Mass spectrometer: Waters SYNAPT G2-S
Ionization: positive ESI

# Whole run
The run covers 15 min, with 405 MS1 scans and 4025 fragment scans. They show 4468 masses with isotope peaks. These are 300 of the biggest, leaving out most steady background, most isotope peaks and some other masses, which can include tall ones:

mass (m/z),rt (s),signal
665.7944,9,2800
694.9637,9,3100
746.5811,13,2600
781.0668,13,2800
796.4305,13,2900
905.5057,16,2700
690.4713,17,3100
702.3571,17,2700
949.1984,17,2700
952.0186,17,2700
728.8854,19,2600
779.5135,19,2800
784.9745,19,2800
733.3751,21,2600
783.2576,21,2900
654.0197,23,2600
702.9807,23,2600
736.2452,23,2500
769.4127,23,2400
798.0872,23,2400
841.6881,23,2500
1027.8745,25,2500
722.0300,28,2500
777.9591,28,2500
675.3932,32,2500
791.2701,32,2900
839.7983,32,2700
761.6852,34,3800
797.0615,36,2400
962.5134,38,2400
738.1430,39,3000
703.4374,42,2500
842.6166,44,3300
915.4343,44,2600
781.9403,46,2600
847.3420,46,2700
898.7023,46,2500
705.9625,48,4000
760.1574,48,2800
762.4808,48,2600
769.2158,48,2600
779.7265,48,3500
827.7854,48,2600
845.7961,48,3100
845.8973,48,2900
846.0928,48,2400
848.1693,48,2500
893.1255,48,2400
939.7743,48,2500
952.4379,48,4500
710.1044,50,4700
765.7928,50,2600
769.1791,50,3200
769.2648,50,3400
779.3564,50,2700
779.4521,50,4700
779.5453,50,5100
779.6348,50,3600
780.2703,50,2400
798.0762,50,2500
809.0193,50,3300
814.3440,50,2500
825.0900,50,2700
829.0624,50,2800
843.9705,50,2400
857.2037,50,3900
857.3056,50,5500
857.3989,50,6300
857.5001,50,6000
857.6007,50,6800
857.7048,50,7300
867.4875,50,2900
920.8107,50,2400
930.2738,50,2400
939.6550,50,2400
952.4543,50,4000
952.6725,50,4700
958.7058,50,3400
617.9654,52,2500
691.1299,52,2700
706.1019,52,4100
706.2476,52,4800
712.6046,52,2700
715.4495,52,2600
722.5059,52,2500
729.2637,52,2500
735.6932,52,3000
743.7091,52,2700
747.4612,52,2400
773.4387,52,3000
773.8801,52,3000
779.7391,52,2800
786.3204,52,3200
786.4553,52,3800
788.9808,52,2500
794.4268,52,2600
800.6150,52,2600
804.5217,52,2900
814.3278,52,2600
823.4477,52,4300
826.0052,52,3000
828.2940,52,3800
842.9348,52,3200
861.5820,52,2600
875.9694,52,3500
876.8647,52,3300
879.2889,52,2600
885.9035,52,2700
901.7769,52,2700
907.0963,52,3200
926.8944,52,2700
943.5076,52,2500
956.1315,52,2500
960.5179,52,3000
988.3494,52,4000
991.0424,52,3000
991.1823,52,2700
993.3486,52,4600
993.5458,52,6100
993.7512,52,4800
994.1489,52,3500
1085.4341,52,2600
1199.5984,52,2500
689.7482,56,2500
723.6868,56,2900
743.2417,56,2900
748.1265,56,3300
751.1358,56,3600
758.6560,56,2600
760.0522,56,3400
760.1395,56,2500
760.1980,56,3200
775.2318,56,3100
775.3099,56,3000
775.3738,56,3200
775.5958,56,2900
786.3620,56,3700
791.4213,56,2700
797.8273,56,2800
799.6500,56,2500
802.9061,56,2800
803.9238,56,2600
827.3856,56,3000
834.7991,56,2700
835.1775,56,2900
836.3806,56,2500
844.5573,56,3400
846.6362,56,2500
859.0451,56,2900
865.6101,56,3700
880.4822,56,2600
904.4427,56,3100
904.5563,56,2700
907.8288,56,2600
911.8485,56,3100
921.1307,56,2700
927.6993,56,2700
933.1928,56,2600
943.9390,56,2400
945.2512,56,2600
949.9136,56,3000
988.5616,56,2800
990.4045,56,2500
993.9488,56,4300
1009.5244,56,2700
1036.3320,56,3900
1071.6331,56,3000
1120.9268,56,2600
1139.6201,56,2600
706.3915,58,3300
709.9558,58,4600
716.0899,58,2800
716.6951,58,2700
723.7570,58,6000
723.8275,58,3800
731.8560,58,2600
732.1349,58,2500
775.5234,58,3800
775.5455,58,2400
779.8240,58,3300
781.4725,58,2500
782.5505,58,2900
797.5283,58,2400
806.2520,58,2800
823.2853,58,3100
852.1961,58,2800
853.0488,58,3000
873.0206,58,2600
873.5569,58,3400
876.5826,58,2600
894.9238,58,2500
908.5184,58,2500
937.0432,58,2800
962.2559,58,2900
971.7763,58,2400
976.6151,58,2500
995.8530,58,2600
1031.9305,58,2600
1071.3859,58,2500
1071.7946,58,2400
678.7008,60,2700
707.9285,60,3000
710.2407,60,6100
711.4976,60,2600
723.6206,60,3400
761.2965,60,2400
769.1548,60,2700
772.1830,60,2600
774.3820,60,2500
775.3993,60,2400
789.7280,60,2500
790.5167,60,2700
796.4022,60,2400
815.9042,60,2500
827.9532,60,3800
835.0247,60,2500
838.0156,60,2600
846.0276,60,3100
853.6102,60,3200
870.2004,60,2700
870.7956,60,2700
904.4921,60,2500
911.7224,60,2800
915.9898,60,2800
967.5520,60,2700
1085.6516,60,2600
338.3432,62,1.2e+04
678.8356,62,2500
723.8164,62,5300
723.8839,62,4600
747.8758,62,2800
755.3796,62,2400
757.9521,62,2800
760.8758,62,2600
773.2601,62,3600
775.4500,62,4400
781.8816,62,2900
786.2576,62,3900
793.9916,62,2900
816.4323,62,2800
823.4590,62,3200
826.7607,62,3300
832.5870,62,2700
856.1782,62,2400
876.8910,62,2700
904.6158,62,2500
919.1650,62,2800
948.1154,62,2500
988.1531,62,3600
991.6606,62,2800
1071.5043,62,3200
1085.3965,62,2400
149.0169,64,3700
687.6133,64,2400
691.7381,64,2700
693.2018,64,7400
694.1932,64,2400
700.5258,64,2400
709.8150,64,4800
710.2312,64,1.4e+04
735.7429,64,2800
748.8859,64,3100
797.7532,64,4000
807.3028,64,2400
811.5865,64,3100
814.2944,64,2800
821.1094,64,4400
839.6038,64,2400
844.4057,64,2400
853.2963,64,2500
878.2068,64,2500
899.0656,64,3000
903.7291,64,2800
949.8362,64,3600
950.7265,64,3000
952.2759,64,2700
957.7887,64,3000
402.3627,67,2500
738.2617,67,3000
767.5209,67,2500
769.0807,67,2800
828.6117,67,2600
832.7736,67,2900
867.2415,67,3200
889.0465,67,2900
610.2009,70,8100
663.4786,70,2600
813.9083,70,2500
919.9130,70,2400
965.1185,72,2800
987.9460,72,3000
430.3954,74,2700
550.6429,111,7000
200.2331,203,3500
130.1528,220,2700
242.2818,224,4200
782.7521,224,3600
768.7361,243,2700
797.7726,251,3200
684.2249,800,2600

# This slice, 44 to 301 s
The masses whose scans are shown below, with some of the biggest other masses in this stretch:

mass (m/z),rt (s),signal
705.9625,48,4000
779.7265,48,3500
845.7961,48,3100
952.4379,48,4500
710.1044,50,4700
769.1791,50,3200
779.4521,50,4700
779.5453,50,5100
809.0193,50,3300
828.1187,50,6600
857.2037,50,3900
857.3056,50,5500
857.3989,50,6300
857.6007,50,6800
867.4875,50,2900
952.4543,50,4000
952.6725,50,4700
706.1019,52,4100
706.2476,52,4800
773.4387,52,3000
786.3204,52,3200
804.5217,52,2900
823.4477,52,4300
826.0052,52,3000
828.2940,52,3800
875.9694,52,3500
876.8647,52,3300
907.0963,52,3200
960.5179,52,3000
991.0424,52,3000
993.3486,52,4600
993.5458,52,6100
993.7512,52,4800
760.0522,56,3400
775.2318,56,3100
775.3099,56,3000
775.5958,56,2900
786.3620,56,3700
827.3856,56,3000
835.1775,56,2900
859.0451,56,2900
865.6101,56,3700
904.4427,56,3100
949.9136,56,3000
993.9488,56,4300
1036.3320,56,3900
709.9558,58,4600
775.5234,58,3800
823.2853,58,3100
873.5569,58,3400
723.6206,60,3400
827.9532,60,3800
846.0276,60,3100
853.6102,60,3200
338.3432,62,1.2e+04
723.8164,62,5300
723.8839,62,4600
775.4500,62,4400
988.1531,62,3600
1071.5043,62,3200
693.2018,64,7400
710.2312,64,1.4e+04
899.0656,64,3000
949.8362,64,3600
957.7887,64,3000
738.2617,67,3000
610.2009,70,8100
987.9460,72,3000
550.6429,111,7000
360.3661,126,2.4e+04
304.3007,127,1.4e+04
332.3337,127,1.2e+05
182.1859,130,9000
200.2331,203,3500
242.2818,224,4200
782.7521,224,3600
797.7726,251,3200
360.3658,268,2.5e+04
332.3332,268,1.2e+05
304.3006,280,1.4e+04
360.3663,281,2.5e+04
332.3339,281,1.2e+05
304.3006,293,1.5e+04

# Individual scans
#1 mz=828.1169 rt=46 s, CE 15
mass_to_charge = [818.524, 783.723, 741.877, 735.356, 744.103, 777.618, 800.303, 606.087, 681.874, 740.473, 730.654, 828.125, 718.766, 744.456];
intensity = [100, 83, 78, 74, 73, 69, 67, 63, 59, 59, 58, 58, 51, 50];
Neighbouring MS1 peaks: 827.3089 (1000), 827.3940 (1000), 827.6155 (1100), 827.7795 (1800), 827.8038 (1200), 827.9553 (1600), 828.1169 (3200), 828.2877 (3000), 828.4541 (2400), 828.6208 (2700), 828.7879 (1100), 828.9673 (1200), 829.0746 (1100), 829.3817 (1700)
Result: Reads as multiply charged ion. Another ion of the same compound would help confirm this. The spectrum may be mixed.

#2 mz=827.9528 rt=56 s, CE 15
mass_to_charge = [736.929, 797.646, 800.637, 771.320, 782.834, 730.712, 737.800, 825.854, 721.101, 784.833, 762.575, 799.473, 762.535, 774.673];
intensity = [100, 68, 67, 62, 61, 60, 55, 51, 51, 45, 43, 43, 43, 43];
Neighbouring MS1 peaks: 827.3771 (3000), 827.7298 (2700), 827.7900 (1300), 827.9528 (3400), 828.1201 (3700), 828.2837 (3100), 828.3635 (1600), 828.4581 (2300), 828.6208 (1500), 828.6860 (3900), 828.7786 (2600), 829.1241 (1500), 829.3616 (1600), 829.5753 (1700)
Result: Reads as multiply charged ion. Another ion of the same compound would help confirm this. The spectrum may be mixed.

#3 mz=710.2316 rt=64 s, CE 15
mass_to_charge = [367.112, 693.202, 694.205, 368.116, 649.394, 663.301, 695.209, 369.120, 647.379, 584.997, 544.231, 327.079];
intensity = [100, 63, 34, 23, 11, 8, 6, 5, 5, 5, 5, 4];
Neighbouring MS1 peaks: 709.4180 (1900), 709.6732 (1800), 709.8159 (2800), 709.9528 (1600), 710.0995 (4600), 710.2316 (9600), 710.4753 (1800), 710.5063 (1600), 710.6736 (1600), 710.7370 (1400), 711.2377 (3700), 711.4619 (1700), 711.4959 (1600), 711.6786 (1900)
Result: Losses from the precursor: NH3 to 693.202. Ranked ion formulas (unconfirmed): C32H40NO17+, score 0.28; C38H36N3O11+, score 0.19; C43H36NO9+, score 0.10. The spectrum may be mixed.

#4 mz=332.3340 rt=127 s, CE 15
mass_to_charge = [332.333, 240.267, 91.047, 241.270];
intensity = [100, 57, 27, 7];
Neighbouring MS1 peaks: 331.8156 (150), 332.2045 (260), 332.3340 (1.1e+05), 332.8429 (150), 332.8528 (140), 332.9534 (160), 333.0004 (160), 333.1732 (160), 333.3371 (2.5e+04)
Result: Likely Benzyl-dimethyl-tetradecylammonium, CCCCCCCCCCCCCC[N+](C)(C)Cc1ccccc1 or a close isomer (C23H42N, [M]+). Class: Benzene and substituted derivatives. A better scan would help confirm this.
Peak assignments: 240.267 C16H34N+ (C7H8 lost); 332.333 C23H42N+ (precursor)

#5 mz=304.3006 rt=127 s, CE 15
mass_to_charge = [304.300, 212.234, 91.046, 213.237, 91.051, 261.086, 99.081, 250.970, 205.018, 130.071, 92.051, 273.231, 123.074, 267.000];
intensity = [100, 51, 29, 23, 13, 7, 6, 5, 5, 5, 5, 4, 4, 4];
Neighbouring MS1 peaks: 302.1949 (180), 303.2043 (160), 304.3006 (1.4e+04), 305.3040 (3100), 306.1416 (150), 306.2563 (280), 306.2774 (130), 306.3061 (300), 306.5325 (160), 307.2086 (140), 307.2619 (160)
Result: Composition C21H38N+; not identified further. A better scan would help confirm this. Some main peaks are unassigned, so the spectrum may be mixed.

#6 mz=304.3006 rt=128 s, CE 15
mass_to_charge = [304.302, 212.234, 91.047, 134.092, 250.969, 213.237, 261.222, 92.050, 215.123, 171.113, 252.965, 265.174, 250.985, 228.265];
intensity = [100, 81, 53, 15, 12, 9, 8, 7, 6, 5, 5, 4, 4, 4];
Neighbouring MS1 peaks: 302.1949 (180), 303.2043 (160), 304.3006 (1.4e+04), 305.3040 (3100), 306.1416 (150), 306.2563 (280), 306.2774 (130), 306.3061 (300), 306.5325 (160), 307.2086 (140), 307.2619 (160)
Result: Composition C21H38N+; not identified further. A better scan would help confirm this.

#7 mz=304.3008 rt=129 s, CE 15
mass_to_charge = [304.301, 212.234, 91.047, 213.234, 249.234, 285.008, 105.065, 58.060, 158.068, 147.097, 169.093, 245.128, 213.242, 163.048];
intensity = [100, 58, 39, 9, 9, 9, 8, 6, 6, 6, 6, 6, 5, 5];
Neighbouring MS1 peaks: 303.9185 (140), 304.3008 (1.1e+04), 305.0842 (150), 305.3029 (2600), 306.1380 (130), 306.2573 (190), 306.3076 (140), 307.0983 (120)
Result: Composition C21H38N+; not identified further. A better scan would help confirm this.

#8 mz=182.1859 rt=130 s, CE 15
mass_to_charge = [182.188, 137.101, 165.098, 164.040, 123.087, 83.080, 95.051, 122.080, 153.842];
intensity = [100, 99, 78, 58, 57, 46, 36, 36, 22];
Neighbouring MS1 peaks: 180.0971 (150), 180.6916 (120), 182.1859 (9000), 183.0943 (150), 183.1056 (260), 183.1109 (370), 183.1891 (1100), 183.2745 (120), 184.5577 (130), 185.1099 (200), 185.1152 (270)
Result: Unassigned.

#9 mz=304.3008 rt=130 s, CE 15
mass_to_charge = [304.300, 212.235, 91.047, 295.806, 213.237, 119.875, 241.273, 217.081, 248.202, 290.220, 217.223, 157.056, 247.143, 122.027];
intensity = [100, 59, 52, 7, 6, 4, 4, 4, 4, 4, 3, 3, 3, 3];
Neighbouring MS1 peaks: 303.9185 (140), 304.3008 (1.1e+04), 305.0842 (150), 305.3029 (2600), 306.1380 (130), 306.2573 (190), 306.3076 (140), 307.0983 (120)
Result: Composition C21H38N+; not identified further. A better scan would help confirm this.

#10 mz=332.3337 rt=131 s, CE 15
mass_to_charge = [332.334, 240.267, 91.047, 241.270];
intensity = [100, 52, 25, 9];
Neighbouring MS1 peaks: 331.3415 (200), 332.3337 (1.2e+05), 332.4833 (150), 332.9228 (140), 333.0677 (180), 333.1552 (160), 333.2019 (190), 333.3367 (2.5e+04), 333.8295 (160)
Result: Likely Benzyl-dimethyl-tetradecylammonium, CCCCCCCCCCCCCC[N+](C)(C)Cc1ccccc1 or a close isomer (C23H42N, [M]+). Class: Benzene and substituted derivatives. A better scan would help confirm this.
Peak assignments: 240.267 C16H34N+ (C7H8 lost)

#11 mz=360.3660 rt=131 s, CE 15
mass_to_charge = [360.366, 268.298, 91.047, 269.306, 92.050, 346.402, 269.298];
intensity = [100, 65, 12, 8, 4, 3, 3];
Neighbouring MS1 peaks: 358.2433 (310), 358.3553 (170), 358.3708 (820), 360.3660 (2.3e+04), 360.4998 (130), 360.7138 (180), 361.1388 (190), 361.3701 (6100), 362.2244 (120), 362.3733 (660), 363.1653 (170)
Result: Ranked ion formulas (unconfirmed): C25H46N+, score 0.15.

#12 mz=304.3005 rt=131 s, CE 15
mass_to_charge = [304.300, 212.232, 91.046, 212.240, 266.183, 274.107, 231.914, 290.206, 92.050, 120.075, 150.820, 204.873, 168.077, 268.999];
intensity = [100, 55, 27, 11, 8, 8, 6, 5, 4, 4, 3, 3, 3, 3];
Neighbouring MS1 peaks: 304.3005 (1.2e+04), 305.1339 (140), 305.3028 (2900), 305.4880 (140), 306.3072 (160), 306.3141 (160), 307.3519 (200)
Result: Composition C21H38N+; not identified further. A better scan would help confirm this.

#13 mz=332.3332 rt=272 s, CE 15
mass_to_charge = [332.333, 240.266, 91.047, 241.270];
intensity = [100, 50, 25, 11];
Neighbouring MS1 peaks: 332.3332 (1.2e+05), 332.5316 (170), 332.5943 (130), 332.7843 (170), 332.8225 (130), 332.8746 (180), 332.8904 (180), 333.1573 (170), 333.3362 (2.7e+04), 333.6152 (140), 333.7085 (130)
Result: Likely Benzyl-dimethyl-tetradecylammonium, CCCCCCCCCCCCCC[N+](C)(C)Cc1ccccc1 or a close isomer (C23H42N, [M]+). Class: Benzene and substituted derivatives. A better scan would help confirm this.
Peak assignments: 240.266 C16H34N+ (C7H8 lost); 332.333 C23H42N+ (precursor)

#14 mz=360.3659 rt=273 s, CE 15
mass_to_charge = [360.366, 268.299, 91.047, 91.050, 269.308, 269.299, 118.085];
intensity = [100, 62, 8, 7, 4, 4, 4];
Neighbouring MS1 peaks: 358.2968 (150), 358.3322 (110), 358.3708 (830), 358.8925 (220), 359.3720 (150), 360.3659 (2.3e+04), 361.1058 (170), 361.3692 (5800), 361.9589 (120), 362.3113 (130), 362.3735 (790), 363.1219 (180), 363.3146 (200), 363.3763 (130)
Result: Likely Cetalkonium, CCCCCCCCCCCCCCCC[N+](C)(C)Cc1ccccc1 or a close isomer (C25H46N, [M]+). A better scan would help confirm this.
Peak assignments: 268.299 C18H38N+ (C7H8 lost)

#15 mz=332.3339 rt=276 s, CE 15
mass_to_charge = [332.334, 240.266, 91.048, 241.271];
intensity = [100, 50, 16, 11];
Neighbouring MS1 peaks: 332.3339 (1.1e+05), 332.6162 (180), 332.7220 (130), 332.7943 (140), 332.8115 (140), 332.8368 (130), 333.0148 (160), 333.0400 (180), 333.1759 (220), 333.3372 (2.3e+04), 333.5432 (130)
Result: Likely Benzyl-dimethyl-tetradecylammonium, CCCCCCCCCCCCCC[N+](C)(C)Cc1ccccc1 or a close isomer (C23H42N, [M]+). Class: Benzene and substituted derivatives. A better scan would help confirm this.
Peak assignments: 240.266 C16H34N+ (C7H8 lost)

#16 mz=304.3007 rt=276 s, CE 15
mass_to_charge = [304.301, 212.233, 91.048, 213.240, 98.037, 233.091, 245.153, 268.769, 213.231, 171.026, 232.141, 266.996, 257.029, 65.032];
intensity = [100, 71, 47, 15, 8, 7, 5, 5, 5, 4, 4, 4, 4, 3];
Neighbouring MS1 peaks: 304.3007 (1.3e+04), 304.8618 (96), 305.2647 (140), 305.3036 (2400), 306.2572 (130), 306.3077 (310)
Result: Composition C21H38N+; not identified further. A better scan would help confirm this. Some main peaks are unassigned, so the spectrum may be mixed.

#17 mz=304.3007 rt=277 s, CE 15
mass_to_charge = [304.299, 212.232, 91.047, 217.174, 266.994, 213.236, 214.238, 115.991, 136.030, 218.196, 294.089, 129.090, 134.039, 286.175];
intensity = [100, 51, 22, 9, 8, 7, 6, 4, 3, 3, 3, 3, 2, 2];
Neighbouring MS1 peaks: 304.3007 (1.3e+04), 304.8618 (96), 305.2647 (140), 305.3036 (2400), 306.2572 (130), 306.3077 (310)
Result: Composition C21H38N+; not identified further. A better scan would help confirm this.

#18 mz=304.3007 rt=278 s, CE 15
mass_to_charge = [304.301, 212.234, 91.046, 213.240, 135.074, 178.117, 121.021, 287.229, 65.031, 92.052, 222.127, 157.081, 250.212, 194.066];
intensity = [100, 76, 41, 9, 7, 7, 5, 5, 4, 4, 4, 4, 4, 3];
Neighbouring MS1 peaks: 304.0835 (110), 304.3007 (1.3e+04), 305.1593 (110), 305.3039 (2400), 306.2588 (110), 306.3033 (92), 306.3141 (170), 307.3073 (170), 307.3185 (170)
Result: Composition C21H38N+; not identified further. A better scan would help confirm this. Some main peaks are unassigned, so the spectrum may be mixed.

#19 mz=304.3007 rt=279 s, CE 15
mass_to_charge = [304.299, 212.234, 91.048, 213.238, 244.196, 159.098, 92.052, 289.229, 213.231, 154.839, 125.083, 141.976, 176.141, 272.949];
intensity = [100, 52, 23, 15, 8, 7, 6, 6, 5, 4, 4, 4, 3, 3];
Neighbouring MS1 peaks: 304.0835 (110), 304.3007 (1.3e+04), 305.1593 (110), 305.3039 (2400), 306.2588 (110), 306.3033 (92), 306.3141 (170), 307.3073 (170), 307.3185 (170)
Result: Composition C21H38N+; not identified further. A better scan would help confirm this.

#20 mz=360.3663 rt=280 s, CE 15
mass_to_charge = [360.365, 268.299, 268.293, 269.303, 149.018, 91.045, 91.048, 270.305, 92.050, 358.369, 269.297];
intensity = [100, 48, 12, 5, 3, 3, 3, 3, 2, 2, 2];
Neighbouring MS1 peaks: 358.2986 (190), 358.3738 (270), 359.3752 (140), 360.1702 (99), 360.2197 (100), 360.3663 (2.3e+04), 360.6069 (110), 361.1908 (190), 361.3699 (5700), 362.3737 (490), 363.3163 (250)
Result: Likely Cetalkonium, CCCCCCCCCCCCCCCC[N+](C)(C)Cc1ccccc1 or a close isomer (C25H46N, [M]+). A better scan would help confirm this.
Peak assignments: 92.050 C6H6N+; 268.299 C18H38N+ (C7H8 lost); 360.365 C25H46N+ (precursor)

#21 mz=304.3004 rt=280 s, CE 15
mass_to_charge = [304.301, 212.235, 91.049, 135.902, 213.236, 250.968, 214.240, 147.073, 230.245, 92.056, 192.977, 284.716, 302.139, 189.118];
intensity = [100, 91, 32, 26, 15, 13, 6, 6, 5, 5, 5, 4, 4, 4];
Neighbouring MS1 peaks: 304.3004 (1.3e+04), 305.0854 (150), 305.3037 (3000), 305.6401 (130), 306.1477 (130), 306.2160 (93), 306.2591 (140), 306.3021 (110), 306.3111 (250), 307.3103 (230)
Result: [M]+ of C21H38N: Benzododecinium, CCCCCCCCCCCC[N+](C)(C)Cc1ccccc1, or an isomer much like it. Class: Benzene and substituted derivatives. A better scan would help confirm this.
Peak assignments: 212.235 C14H30N+ (C7H8 lost); 304.301 C21H38N+ (precursor)

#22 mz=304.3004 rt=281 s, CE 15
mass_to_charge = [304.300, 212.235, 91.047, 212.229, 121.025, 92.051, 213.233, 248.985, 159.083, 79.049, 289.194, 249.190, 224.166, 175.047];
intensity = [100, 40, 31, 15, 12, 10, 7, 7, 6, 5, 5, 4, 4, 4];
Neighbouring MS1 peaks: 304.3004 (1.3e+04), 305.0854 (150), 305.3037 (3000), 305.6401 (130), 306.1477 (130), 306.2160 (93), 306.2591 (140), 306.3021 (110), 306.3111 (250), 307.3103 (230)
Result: Tentatively Benzododecinium, CCCCCCCCCCCC[N+](C)(C)Cc1ccccc1 or a related isomer (C21H38N, [M]+).

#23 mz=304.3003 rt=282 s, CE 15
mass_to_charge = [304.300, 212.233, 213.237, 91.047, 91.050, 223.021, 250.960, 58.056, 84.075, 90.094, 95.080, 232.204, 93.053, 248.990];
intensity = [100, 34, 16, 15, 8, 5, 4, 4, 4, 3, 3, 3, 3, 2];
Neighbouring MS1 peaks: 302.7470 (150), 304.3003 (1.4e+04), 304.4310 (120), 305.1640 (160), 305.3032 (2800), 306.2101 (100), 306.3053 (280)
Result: Composition C21H38N+; not identified further. A better scan would help confirm this.

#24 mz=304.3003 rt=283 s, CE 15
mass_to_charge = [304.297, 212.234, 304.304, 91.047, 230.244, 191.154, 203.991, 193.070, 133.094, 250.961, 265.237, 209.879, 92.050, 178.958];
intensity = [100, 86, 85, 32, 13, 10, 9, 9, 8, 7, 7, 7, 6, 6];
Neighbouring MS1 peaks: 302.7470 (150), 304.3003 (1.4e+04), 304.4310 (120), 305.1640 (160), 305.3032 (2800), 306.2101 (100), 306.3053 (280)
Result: Likely Benzododecinium, CCCCCCCCCCCC[N+](C)(C)Cc1ccccc1 or a close isomer (C21H38N, [M]+). Class: Benzene and substituted derivatives. A better scan would help confirm this.
Peak assignments: 212.234 C14H30N+ (C7H8 lost); 304.297 C21H38N+ (precursor)

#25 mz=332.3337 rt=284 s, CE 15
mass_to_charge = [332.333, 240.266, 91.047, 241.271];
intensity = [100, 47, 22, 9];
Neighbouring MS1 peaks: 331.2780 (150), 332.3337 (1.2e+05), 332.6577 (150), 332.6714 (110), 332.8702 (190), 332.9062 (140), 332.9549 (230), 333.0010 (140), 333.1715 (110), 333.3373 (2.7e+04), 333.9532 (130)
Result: Likely Benzyl-dimethyl-tetradecylammonium, CCCCCCCCCCCCCC[N+](C)(C)Cc1ccccc1 or a close isomer (C23H42N, [M]+). Class: Benzene and substituted derivatives. A better scan would help confirm this.
Peak assignments: 240.266 C16H34N+ (C7H8 lost); 332.333 C23H42N+ (precursor)

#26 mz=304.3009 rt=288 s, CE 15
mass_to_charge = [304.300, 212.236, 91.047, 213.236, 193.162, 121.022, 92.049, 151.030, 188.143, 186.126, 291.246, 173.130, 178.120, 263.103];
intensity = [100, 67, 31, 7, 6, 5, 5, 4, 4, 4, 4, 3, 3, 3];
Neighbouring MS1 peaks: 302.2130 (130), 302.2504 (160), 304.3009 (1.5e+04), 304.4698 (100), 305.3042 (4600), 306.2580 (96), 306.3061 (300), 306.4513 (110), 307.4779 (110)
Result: [M]+ of C21H38N: Benzododecinium, CCCCCCCCCCCC[N+](C)(C)Cc1ccccc1, or an isomer much like it. Class: Benzene and substituted derivatives. A better scan would help confirm this.
Peak assignments: 212.236 C14H30N+ (C7H8 lost); 304.300 C21H38N+ (precursor)

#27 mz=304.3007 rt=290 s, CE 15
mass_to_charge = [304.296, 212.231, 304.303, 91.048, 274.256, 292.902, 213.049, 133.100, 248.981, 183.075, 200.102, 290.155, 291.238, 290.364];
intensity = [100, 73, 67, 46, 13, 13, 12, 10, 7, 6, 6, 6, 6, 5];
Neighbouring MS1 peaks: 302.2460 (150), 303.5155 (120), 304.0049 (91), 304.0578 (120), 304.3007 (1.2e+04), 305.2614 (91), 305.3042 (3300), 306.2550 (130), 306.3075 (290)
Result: Composition C21H38N+; not identified further. A better scan would help confirm this.

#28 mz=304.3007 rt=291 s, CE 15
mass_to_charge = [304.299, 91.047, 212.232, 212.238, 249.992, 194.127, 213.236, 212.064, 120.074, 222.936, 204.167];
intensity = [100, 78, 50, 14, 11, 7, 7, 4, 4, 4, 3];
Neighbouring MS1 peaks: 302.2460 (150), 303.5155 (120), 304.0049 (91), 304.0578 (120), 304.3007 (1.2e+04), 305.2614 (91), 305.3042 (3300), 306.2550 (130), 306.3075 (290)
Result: Composition C21H38N+; not identified further. A better scan would help confirm this. Some main peaks are unassigned, so the spectrum may be mixed.

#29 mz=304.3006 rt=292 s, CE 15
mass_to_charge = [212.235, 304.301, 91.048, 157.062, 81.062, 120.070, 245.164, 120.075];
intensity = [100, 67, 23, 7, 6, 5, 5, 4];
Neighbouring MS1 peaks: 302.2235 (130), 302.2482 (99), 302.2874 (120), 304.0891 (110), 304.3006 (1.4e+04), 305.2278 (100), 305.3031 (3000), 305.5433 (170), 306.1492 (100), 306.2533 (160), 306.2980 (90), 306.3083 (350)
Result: Likely Benzododecinium, CCCCCCCCCCCC[N+](C)(C)Cc1ccccc1 or a close isomer (C21H38N, [M]+). Class: Benzene and substituted derivatives. A better scan would help confirm this.
Peak assignments: 212.235 C14H30N+ (C7H8 lost); 304.301 C21H38N+ (precursor)

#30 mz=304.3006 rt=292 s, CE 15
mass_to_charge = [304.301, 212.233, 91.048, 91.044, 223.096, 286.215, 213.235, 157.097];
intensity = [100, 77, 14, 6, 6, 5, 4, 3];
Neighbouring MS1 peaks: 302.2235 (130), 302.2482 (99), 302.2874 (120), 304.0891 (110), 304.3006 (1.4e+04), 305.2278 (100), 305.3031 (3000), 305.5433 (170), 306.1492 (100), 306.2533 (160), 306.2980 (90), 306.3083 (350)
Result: Composition C21H38N+; not identified further. A better scan would help confirm this.

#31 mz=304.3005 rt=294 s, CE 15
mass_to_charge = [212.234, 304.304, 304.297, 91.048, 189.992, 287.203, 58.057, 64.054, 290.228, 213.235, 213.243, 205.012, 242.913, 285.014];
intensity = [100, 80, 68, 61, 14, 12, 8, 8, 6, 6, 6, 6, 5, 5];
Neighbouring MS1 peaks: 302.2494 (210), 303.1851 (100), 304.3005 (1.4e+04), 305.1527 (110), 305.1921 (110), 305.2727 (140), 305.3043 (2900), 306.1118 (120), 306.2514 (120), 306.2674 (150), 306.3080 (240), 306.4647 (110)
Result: [M]+ of C21H38N: Benzododecinium, CCCCCCCCCCCC[N+](C)(C)Cc1ccccc1, or an isomer much like it. Class: Benzene and substituted derivatives. A better scan would help confirm this.
Peak assignments: 212.234 C14H30N+ (C7H8 lost); 304.297 C21H38N+ (precursor)

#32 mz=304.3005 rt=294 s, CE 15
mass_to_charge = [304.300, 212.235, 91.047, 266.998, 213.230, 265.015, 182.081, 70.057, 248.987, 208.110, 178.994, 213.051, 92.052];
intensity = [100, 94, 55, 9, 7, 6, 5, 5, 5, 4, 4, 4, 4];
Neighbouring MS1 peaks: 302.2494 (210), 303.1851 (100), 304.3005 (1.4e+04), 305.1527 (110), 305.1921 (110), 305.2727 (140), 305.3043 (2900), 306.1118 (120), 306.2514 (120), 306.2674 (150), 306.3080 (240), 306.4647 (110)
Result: Tentatively Benzododecinium, CCCCCCCCCCCC[N+](C)(C)Cc1ccccc1 or a related isomer (C21H38N, [M]+).
Peak assignments: 212.235 C14H30N+ (C7H8 lost); 304.300 C21H38N+ (precursor)

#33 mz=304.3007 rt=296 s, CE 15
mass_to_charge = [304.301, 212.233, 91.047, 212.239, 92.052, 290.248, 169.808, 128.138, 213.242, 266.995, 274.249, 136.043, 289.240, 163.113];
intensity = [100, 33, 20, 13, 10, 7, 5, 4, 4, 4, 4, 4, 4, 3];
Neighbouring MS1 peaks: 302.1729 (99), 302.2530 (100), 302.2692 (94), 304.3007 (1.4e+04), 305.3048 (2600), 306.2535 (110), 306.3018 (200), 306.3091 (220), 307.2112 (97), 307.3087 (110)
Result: Composition C21H38N+; not identified further. A better scan would help confirm this.

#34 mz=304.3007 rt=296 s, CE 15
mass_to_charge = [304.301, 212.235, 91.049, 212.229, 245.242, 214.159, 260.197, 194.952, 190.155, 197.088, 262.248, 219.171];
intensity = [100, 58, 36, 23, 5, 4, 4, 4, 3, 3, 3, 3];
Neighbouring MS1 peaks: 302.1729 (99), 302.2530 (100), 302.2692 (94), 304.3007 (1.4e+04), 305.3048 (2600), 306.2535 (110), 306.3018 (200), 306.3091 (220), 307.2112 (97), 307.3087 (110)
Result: Composition C21H38N+; not identified further. A better scan would help confirm this.

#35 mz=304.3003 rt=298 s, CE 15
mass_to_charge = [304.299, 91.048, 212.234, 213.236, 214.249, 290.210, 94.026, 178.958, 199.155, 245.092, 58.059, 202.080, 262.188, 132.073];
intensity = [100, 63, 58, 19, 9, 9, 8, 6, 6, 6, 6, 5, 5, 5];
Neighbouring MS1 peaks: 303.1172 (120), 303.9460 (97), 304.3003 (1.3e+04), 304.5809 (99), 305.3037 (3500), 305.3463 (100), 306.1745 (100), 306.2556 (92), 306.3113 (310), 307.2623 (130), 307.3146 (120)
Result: Composition C21H38N+; not identified further. A better scan would help confirm this. Some main peaks are unassigned, so the spectrum may be mixed.

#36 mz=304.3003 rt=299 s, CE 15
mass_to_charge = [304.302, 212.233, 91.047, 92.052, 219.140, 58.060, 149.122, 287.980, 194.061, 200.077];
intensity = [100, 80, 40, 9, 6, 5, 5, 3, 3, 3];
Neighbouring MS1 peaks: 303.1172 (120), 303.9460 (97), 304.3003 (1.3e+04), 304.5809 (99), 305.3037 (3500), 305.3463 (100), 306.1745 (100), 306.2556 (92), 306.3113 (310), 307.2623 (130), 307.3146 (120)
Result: Composition C21H38N+; not identified further. A better scan would help confirm this. Some main peaks are unassigned, so the spectrum may be mixed.

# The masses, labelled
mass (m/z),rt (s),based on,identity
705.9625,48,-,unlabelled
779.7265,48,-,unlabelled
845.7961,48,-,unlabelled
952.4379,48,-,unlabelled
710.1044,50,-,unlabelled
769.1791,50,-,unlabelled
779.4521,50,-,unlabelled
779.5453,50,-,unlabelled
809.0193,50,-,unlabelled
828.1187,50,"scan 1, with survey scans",probably an isotope peak of 827.7854
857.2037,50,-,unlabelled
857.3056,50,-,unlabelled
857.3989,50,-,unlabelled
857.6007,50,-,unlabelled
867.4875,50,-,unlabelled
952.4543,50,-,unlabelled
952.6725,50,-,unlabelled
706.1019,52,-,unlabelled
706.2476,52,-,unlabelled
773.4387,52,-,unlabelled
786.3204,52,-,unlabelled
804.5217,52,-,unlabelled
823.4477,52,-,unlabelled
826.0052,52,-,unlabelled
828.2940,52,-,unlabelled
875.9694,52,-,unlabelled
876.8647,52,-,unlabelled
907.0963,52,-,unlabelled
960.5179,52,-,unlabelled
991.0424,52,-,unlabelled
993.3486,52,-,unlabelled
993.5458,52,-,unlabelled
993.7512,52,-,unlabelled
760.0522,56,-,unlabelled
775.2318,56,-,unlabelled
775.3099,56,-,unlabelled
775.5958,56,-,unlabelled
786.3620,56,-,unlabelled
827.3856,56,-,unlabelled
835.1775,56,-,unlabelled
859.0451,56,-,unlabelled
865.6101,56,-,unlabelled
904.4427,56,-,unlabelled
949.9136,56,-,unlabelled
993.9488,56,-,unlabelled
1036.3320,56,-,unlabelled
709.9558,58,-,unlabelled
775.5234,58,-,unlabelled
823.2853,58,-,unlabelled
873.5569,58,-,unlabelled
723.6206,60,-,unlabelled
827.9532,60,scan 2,probably a multiply charged ion
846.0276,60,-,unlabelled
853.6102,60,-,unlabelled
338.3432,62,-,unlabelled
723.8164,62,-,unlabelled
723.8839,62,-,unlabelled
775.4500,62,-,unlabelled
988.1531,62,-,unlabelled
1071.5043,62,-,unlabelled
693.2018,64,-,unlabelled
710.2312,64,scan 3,unlabelled
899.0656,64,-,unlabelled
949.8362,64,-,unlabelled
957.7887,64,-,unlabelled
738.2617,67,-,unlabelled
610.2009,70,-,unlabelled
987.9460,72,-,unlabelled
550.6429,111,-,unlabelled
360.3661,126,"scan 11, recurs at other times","unlabelled (perhaps background, or a peak's tail)"
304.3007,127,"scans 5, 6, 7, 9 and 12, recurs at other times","probably C21H38N+ (the spectrum may be mixed) (perhaps background, or a peak's tail)"
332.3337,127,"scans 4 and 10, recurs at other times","likely Benzyl-dimethyl-tetradecylammonium or an isomer, C23H42N [M]+, usually a lab contaminant (perhaps background, or a peak's tail)"
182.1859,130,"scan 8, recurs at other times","unlabelled (perhaps background, or a peak's tail)"
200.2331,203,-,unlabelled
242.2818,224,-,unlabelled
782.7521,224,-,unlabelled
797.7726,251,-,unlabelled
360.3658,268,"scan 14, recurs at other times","likely Cetalkonium or an isomer, C25H46N [M]+, usually a lab contaminant (perhaps background, or a peak's tail)"
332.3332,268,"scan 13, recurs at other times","likely Benzyl-dimethyl-tetradecylammonium or an isomer, C23H42N [M]+, usually a lab contaminant (perhaps background, or a peak's tail)"
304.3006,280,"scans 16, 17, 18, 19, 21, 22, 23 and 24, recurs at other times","likely Benzododecinium or an isomer, C21H38N [M]+, usually a lab contaminant (perhaps background, or a peak's tail)"
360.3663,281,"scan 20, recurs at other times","likely Cetalkonium or an isomer, C25H46N [M]+, usually a lab contaminant (perhaps background, or a peak's tail)"
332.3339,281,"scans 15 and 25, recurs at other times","likely Benzyl-dimethyl-tetradecylammonium or an isomer, C23H42N [M]+, usually a lab contaminant (perhaps background, or a peak's tail)"
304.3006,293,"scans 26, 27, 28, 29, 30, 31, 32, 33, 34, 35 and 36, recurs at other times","likely Benzododecinium or an isomer, C21H38N [M]+, usually a lab contaminant (perhaps background, or a peak's tail)"